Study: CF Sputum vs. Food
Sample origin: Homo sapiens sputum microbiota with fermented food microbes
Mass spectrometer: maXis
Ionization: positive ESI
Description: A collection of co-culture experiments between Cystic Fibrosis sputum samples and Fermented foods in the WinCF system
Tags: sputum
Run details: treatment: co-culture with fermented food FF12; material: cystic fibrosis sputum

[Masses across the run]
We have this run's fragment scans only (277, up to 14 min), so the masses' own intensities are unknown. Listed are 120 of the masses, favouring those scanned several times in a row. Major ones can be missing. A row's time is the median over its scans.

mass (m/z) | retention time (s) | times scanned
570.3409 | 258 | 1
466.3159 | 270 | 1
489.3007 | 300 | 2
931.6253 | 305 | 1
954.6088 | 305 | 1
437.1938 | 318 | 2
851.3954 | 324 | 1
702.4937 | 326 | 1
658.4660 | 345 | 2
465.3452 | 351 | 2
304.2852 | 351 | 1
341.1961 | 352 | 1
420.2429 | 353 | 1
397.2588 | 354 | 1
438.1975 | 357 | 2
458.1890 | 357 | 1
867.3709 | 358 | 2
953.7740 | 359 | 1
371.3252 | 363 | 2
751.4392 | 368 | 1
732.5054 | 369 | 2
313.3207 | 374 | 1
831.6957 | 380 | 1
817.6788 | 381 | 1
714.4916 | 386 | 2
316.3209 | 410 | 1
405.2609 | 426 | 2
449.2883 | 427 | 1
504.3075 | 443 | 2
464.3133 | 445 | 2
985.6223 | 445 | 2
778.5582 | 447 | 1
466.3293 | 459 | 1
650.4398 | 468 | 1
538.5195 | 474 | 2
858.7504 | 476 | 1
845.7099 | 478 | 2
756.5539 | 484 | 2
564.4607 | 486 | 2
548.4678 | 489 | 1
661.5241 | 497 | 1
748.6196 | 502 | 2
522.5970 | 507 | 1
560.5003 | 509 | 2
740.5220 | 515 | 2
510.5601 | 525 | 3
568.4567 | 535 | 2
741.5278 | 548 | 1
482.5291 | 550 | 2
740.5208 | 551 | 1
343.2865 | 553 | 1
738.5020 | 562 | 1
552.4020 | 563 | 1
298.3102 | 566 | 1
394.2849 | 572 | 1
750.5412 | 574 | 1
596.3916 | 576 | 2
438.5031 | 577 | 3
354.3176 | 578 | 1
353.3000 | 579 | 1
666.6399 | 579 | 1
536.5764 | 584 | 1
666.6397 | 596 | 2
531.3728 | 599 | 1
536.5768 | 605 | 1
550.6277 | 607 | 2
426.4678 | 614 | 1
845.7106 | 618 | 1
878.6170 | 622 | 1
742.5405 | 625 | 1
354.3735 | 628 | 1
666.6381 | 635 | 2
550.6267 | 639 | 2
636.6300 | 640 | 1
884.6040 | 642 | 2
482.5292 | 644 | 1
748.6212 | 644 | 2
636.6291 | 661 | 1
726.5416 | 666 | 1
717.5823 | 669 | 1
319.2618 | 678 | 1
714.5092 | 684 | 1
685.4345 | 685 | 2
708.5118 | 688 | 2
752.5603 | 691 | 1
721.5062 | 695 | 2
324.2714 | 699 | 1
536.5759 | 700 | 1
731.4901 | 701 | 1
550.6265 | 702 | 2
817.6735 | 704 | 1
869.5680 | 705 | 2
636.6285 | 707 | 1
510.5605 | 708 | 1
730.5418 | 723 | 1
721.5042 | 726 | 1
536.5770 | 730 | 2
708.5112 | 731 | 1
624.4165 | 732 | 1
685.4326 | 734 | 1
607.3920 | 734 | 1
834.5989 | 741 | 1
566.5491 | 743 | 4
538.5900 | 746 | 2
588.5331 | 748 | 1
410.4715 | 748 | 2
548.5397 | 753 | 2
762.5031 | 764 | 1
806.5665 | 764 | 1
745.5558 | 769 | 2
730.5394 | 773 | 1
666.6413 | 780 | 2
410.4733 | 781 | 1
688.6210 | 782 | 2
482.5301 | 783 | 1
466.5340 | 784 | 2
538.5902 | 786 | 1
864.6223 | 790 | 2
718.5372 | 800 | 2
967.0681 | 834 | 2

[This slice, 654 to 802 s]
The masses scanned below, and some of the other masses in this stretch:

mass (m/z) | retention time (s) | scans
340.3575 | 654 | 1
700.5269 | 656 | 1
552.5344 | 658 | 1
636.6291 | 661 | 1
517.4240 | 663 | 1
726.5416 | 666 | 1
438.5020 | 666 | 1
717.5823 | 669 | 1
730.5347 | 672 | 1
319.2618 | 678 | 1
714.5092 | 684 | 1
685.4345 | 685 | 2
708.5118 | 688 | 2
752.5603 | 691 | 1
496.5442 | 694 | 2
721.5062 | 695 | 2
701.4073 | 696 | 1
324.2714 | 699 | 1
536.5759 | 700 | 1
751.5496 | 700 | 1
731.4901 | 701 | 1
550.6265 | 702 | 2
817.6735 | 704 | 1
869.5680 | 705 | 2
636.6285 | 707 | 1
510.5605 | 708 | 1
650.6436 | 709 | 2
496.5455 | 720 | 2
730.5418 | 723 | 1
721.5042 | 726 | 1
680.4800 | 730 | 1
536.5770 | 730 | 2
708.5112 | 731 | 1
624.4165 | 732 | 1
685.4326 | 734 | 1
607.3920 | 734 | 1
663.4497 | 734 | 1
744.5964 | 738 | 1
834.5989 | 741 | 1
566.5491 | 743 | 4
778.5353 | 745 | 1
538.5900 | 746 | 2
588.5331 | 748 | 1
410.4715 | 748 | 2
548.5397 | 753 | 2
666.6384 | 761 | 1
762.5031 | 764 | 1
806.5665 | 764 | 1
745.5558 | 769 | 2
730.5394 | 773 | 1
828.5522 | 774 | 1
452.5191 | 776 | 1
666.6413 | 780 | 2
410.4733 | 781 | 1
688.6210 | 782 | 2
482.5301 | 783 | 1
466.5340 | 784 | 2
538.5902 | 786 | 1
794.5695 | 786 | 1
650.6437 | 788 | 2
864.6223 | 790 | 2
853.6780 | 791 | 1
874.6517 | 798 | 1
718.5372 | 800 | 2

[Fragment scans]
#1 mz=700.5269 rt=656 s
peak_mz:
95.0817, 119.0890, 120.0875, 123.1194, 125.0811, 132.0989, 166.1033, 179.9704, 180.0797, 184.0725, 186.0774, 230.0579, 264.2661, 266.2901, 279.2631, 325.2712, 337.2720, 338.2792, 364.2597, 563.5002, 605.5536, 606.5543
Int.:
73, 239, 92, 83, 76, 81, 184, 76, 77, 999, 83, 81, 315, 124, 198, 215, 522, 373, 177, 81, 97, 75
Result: Precursor ion composition C39H75NO7P+; no structure assigned.
Assigned peaks: 605.5536 C39H73O4+ (H2NO3P lost); 364.2597 C22H36O4+•; 230.0579 C9H13NO4P+; 179.9704 C3H3NO6P+

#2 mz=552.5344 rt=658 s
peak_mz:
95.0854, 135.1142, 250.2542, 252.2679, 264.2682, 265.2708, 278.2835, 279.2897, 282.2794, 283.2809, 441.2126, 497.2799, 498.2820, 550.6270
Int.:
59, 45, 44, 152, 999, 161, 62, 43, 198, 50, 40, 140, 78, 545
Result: ceramide; Cer 18:1;O2/17:0; C35H69NO3; [M+H]+. Double-bond positions are not determined.
Assigned peaks: 282.2794 C18H36NO+; 278.2835 C19H36N+; 264.2682 C18H34N+; 252.2679 C17H34N+; 250.2542 C17H32N+; 95.0854 C7H11+

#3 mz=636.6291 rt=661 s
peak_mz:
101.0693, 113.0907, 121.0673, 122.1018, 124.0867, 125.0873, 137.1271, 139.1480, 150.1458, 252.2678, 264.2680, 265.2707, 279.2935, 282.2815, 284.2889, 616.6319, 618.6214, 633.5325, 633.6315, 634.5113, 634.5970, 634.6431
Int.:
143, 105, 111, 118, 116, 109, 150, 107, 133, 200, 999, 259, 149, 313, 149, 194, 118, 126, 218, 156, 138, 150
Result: The fragments point to ceramide: Cer 18:1;O2/23:0, C41H81NO3, [M+H]+. Double-bond positions are not determined.
Assigned peaks: 618.6214 C41H80NO2+ (H2O lost); 264.2680 C18H34N+; 252.2678 C17H34N+; 139.1480 C10H19+

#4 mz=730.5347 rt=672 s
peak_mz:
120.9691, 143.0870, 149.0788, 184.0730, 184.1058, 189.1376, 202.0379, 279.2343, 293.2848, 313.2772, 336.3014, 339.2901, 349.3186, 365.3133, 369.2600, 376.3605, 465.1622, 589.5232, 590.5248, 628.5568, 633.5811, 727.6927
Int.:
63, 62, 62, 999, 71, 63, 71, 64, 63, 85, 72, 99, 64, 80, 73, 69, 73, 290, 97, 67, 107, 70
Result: Precursor ion composition C40H77NO8P+; no structure assigned.
Assigned peaks: 369.2600 C28H33+; 339.2901 C21H39O3+; 293.2848 C20H37O+; 120.9691 C2H2O4P+

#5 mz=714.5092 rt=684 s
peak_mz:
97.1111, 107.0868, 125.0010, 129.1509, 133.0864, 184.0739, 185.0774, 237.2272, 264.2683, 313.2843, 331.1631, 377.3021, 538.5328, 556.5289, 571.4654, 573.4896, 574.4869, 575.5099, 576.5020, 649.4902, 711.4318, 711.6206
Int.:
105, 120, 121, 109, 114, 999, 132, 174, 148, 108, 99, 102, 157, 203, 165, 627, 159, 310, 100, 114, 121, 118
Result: Ion formula probably C39H73NO8P+. (p = 0.74). Class: Glycerophospholipids.
Assigned peaks: 576.5020 C36H66NO4+; 573.4896 C37H65O4+; 556.5289 C34H70NO4+; 264.2683 C18H34N+; 125.0010 C2H6O4P+

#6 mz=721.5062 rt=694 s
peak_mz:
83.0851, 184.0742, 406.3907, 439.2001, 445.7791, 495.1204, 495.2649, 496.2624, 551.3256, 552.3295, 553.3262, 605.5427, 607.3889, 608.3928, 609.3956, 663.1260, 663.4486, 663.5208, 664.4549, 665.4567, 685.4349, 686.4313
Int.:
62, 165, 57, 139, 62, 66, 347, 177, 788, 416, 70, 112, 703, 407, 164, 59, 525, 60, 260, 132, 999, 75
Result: Ion formula probably C44H70N2O4P+. This ion alone may not settle the call.

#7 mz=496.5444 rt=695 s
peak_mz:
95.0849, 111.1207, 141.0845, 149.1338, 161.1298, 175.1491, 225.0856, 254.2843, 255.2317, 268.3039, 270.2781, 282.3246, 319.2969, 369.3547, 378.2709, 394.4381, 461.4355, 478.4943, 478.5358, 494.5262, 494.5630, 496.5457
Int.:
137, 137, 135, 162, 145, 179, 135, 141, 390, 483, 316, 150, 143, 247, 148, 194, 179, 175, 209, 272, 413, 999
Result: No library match. Formula: undetermined. Neutral losses: H2O to 478.5358. By mass alone: 95.0849 C7H11+.

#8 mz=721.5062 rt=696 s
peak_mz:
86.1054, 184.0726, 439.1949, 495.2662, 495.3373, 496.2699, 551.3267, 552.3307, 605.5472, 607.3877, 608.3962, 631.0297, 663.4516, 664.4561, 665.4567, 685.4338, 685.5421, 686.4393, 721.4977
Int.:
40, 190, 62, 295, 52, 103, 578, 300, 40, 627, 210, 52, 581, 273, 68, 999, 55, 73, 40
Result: Ion formula probably C44H70N2O4P+. This ion alone may not settle the call.

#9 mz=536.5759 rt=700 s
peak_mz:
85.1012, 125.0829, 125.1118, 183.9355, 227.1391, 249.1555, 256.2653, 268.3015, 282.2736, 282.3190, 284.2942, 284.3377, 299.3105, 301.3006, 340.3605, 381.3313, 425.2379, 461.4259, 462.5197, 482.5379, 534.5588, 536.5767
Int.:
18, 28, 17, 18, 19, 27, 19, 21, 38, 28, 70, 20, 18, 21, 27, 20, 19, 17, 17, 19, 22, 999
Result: Ion formula probably C36H74NO+.

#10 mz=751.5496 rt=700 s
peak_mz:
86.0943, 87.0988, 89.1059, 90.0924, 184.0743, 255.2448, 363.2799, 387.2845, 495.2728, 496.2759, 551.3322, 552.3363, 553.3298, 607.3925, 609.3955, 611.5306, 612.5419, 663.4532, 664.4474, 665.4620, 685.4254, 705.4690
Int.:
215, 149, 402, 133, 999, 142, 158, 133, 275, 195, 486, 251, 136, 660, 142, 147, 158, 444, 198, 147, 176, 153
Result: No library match. Formula: undetermined.

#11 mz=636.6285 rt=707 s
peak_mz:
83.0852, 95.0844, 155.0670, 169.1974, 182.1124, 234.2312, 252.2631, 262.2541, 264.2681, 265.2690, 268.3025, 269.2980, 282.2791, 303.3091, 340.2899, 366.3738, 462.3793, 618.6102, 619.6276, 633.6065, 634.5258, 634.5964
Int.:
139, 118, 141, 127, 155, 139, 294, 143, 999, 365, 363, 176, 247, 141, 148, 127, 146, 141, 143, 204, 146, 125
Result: [M+H]+ of Cer 18:1;O2/23:0, C41H81NO3 (rule-based lipid annotation). Double-bond positions are not determined.
Assigned peaks: 366.3738 C24H48NO+; 282.2791 C18H36NO+; 264.2681 C18H34N+; 262.2541 C18H32N+; 83.0852 C6H11+

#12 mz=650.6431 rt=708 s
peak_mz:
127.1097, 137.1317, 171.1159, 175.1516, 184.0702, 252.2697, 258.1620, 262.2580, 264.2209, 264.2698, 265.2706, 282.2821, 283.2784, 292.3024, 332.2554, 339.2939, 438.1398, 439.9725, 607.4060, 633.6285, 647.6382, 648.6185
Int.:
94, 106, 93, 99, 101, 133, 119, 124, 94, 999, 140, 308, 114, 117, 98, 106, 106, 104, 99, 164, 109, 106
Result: C42H84NO3+; most likely C42H83NO3 as [M+H]+. No structure assigned.

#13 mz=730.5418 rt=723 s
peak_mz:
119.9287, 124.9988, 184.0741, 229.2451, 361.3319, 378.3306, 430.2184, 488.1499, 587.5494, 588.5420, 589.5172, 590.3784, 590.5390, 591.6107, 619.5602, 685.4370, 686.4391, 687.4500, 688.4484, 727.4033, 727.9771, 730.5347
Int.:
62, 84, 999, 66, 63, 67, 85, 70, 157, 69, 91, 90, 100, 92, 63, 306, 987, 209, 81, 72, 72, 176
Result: Formula only (level 4): ion C40H77NO8P+; adduct uncertain.
Assigned peaks: 730.5347 C40H77NO8P+ precursor; 589.5172 C38H69O4+; 361.3319 C21H45O4+

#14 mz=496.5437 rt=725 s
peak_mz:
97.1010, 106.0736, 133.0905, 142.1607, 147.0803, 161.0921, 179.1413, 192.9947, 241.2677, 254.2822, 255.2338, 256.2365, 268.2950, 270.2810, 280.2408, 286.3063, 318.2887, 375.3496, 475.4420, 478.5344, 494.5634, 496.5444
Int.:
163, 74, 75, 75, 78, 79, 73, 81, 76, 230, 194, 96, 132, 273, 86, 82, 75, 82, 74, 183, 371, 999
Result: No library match. Formula: undetermined. Neutral losses: H2O to 478.5344. By mass alone: 161.0921 C6H13N2O3+, 97.1010 C7H13+.

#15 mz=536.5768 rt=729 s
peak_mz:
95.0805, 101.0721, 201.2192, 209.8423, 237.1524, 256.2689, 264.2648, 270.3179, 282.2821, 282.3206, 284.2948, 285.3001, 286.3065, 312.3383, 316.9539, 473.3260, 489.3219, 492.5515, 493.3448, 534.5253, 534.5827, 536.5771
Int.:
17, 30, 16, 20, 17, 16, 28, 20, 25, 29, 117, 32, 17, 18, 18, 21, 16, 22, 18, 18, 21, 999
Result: Ion formula probably C36H74NO+.

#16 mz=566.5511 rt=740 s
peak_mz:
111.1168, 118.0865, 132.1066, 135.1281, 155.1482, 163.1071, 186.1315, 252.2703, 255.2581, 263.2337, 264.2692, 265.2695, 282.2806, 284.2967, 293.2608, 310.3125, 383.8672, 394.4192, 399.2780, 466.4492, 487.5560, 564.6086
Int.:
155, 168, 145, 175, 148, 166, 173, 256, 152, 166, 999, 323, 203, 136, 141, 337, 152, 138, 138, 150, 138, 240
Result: The fragments point to ceramide: Cer 18:1;O2/18:0, C36H71NO3, [M+H]+. Double-bond positions are not determined.
Assigned peaks: 310.3125 C20H40NO+; 284.2967 C18H38NO+; 282.2806 C18H36NO+; 264.2692 C18H34N+; 118.0865 C5H12NO2+; 111.1168 C8H15+

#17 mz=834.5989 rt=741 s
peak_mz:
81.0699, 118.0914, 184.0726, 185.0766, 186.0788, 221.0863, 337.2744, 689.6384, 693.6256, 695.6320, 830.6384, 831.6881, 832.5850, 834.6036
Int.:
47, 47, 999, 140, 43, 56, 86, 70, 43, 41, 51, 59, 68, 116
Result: Level 3: PC 40:6 | C48H84NO8P | [M+H]+.
Assigned peaks: 834.6036 C48H85NO8P+ precursor; 695.6320 C47H83O3+; 337.2744 C21H37O3+; 81.0699 C6H9+

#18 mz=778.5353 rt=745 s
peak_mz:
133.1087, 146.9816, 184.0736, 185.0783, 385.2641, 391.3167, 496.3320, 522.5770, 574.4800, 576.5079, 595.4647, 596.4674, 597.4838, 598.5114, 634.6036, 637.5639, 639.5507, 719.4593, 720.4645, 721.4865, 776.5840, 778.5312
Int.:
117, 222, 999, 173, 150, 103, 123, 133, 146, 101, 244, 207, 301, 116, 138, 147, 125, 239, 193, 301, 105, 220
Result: C44H77NO8P+; most likely C44H76NO8P as [M+H]+. No structure assigned. (p = 0.74).
Assigned peaks: 778.5312 C44H77NO8P+ precursor; 720.4645 C40H67NO8P+ (C4H10 lost); 597.4838 C32H70O7P+; 496.3320 C28H49O5P+•

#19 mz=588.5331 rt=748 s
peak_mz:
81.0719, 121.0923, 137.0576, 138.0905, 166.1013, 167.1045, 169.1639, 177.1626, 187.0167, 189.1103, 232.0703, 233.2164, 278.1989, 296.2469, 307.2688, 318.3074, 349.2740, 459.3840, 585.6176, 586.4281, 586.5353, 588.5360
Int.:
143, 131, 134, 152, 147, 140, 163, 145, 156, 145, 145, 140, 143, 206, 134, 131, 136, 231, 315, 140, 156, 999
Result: Comes out with scan 16, and the two masses fit one molecule, C36H71NO3, as [M+H]+ there and [M+Na]+ here. That would make the ion C36H71NNaO3+.

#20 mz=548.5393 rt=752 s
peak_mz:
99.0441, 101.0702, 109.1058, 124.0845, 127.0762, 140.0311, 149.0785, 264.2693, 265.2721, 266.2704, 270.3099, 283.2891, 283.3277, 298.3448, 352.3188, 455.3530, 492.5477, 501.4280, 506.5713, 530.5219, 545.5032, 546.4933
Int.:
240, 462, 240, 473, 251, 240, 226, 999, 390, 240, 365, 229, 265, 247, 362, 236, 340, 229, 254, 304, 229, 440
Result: [M+H-H2O]+ of Cer 18:1;O2/18:0, C36H71NO3 (rule-based lipid annotation).
Assigned peaks: 264.2693 C18H34N+; 127.0762 C7H11O2+; 99.0441 C5H7O2+

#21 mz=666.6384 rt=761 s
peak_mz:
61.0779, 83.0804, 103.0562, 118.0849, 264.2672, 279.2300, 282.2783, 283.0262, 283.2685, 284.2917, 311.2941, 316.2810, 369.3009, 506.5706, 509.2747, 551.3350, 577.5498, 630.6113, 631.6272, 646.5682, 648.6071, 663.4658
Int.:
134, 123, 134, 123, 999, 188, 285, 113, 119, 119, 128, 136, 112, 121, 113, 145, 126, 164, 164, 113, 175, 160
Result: Ion formula probably C42H84NO4+.

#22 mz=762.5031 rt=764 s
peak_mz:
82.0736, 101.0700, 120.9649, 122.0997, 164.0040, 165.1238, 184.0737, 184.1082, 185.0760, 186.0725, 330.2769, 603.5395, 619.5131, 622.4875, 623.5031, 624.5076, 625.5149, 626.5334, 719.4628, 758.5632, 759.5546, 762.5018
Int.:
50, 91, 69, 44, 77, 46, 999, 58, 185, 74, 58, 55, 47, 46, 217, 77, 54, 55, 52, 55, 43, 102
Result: Ion formula probably C41H74NNaO8P+. (p = 0.57). Class: Glycerophospholipids.
Assigned peaks: 762.5018 C41H74NNaO8P+ precursor; 719.4628 C39H69NaO8P+ (C2H5N lost); 625.5149 C39H70NaO4+; 330.2769 C20H37NNaO+

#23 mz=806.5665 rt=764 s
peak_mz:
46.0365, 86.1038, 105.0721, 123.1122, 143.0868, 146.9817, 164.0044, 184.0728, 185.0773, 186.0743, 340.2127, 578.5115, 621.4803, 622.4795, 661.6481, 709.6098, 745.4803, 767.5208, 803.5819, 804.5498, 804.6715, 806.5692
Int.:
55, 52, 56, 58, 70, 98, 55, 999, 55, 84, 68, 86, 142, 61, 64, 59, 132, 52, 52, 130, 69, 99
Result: Probably PC 38:6, C46H80NO8P, as [M+H]+. (p = 0.74).
Assigned peaks: 806.5692 C46H81NO8P+ precursor; 622.4795 C33H69NO7P+; 340.2127 C18H30NO5+

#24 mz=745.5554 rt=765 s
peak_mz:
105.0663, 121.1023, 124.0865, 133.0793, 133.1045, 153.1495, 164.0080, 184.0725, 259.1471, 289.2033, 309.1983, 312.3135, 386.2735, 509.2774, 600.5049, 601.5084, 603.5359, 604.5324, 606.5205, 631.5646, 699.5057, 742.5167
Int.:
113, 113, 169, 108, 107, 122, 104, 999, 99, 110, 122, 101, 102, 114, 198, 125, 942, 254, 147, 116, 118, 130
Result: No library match. Formula: undetermined. By mass alone: 124.0865 C6H10N3+, 105.0663 C3H9N2O2+.

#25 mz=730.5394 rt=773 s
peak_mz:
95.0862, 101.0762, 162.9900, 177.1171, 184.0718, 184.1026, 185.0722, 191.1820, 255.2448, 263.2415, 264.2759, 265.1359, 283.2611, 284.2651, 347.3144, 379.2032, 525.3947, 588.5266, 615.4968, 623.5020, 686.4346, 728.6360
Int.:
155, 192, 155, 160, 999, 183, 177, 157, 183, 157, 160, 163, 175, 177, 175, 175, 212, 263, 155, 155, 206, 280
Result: Ion formula C40H77NO8P+; adduct and structure open. This scan alone may not settle the call.

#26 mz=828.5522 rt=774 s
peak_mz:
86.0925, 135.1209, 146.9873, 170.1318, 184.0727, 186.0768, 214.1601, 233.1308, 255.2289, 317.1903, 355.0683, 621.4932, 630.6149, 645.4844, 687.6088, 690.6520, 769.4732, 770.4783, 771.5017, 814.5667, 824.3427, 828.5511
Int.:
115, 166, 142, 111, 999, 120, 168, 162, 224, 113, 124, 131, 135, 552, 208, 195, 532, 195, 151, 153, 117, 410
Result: Ion formula probably C46H80NNaO8P+.

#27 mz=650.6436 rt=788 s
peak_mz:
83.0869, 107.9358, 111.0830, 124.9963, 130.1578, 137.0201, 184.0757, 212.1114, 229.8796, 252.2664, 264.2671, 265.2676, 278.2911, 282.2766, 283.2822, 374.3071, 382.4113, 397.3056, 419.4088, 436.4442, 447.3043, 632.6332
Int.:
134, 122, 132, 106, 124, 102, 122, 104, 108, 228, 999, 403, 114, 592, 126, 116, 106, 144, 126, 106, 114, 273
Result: Ion formula probably C42H84NO3+.

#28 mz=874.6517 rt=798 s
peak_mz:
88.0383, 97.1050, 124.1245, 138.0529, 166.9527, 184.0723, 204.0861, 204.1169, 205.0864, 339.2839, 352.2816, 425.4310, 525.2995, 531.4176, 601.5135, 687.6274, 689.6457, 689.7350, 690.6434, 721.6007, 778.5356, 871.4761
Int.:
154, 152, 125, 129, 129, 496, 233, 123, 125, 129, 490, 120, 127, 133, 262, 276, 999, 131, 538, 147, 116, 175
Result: phosphatidylserine; PS 42:1; C48H92NO10P; [M+H]+. Sum composition; the individual chains are not resolved.
Assigned peaks: 721.6007 C44H81O7+; 690.6434 C44H84NO4+; 689.6457 C45H85O4+; 687.6274 C45H83O4+; 531.4176 C30H60O5P+; 205.0864 C12H13O3+; 204.0861 C8H14NO5+

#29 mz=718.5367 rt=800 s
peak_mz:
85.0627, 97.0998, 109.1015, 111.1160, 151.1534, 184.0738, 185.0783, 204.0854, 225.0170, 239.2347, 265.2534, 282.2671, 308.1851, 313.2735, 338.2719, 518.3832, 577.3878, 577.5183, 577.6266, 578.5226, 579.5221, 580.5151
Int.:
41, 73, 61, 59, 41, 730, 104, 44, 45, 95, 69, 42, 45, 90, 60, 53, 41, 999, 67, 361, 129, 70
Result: Ion formula C39H77NO8P+; adduct and structure open. (p = 1.00). Class: Glycerophospholipids.
Assigned peaks: 577.5183 C37H69O4+; 577.3878 C30H58O8P+; 313.2735 C19H37O3+; 308.1851 C17H26NO4+; 265.2534 C18H33O+; 225.0170 C6H10O7P+; 109.1015 C8H13+

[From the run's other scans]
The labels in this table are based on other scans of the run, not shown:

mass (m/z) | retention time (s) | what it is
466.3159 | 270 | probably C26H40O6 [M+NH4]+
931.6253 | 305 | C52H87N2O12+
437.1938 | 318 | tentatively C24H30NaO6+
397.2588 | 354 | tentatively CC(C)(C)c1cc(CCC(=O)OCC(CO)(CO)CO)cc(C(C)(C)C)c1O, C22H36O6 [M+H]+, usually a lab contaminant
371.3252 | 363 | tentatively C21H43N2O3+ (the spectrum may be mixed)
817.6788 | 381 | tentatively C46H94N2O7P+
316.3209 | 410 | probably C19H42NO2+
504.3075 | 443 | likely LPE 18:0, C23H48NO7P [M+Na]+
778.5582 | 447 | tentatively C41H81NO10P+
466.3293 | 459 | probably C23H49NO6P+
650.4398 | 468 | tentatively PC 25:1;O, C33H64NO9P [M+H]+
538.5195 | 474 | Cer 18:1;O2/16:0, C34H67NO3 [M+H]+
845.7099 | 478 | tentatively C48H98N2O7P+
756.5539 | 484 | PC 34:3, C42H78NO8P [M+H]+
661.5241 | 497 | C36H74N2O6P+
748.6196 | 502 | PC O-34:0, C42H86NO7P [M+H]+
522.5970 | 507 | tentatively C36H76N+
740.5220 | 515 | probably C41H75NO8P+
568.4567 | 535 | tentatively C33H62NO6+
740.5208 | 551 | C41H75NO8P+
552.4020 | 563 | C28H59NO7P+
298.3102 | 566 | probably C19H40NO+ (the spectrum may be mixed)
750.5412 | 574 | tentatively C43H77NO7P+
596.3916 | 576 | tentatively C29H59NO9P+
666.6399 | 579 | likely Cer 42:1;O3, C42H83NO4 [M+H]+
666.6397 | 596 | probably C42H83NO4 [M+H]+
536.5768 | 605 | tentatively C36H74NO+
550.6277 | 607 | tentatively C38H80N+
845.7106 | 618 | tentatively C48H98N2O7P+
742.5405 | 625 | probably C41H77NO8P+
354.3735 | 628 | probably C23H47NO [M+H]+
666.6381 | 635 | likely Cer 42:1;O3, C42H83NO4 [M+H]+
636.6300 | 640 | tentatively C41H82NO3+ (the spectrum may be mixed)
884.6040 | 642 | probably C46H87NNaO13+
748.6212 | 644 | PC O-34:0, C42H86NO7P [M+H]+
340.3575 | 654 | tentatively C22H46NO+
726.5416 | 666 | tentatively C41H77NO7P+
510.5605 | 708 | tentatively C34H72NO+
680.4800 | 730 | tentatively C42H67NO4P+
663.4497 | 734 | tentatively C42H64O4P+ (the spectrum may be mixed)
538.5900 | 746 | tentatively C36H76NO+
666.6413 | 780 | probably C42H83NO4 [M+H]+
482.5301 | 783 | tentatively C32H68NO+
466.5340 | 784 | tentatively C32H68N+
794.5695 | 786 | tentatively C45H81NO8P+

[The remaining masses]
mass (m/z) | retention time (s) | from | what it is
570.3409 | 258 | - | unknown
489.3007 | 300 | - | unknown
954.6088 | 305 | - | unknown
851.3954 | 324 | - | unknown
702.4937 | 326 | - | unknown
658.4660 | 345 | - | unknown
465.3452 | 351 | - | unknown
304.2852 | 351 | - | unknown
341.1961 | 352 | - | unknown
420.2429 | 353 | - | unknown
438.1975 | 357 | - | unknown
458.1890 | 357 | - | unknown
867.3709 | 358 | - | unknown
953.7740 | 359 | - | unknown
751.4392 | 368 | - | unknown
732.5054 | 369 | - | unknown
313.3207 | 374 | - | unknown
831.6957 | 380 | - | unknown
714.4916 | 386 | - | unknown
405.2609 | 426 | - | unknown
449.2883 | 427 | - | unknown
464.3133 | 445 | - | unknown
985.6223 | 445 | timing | probably [2M+Na]+ of the molecule that gives 504.3075 (likely LPE 18:0)
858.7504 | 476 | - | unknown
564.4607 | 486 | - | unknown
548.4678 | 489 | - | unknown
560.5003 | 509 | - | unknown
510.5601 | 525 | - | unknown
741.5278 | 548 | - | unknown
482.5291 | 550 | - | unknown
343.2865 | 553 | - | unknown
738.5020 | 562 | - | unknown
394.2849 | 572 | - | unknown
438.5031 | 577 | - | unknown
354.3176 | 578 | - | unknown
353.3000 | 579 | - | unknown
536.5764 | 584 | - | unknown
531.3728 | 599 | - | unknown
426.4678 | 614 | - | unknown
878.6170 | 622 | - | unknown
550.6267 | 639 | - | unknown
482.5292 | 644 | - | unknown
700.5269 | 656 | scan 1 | C39H75NO7P+
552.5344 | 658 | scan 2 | Cer 18:1;O2/17:0, C35H69NO3 [M+H]+
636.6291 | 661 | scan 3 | Cer 18:1;O2/23:0, C41H81NO3 [M+H]+
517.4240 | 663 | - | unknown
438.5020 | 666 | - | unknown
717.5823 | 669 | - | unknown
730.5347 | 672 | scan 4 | C40H77NO8P+
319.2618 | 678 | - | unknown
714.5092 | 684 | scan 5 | tentatively C39H73NO8P+
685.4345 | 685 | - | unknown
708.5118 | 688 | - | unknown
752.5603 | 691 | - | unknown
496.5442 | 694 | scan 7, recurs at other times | unknown (perhaps background, or a peak's tail)
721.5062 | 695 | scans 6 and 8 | tentatively C44H70N2O4P+
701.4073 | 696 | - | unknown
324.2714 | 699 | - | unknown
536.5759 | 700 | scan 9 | tentatively C36H74NO+
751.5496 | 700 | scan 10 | unknown
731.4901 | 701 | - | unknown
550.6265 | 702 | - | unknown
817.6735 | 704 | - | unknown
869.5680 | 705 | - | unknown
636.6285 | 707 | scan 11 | Cer 18:1;O2/23:0, C41H81NO3 [M+H]+
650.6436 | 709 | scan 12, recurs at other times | probably C42H83NO3 [M+H]+ (perhaps background, or a peak's tail)
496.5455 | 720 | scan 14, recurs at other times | unknown (perhaps background, or a peak's tail)
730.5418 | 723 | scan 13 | C40H77NO8P+
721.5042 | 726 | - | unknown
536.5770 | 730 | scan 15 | tentatively C36H74NO+
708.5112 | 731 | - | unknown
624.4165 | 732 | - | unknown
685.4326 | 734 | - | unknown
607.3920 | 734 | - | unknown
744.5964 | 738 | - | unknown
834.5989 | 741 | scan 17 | PC 40:6, C48H84NO8P [M+H]+
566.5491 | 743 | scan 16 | Cer 18:1;O2/18:0, C36H71NO3 [M+H]+
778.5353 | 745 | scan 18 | probably C44H76NO8P [M+H]+
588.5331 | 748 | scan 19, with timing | probably [M+Na]+ of the molecule that gives 566.5491 (Cer 18:1;O2/18:0)
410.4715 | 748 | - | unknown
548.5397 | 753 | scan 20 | Cer 18:1;O2/18:0, C36H71NO3 [M+H-H2O]+
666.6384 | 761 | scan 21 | tentatively C42H84NO4+
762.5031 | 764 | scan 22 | tentatively C41H74NNaO8P+
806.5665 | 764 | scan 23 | likely PC 38:6, C46H80NO8P [M+H]+
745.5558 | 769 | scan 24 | unknown
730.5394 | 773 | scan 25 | probably C40H77NO8P+
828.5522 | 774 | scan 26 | tentatively C46H80NNaO8P+
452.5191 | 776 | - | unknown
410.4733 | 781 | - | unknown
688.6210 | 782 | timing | probably [M+Na]+ of the molecule that gives 666.6413 (C42H83NO4)
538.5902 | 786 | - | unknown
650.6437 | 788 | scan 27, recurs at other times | tentatively C42H84NO3+ (perhaps background, or a peak's tail)
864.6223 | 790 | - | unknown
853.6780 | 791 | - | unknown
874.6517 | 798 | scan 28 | PS 42:1, C48H92NO10P [M+H]+
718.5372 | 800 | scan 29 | C39H77NO8P+
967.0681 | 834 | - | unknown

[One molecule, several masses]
- At 443 s, 2 masses probably come from one molecule, likely LPE 18:0 (C23H48NO7P): 504.3075 [M+Na]+ and 985.6223 [2M+Na]+.
- At 743 s, 2 masses probably come from one molecule, Cer 18:1;O2/18:0 (C36H71NO3): 566.5491 [M+H]+ and 588.5331 [M+Na]+.
- At 780 s, 2 masses probably come from one molecule, C42H83NO4: 666.6413 [M+H]+ and 688.6210 [M+Na]+.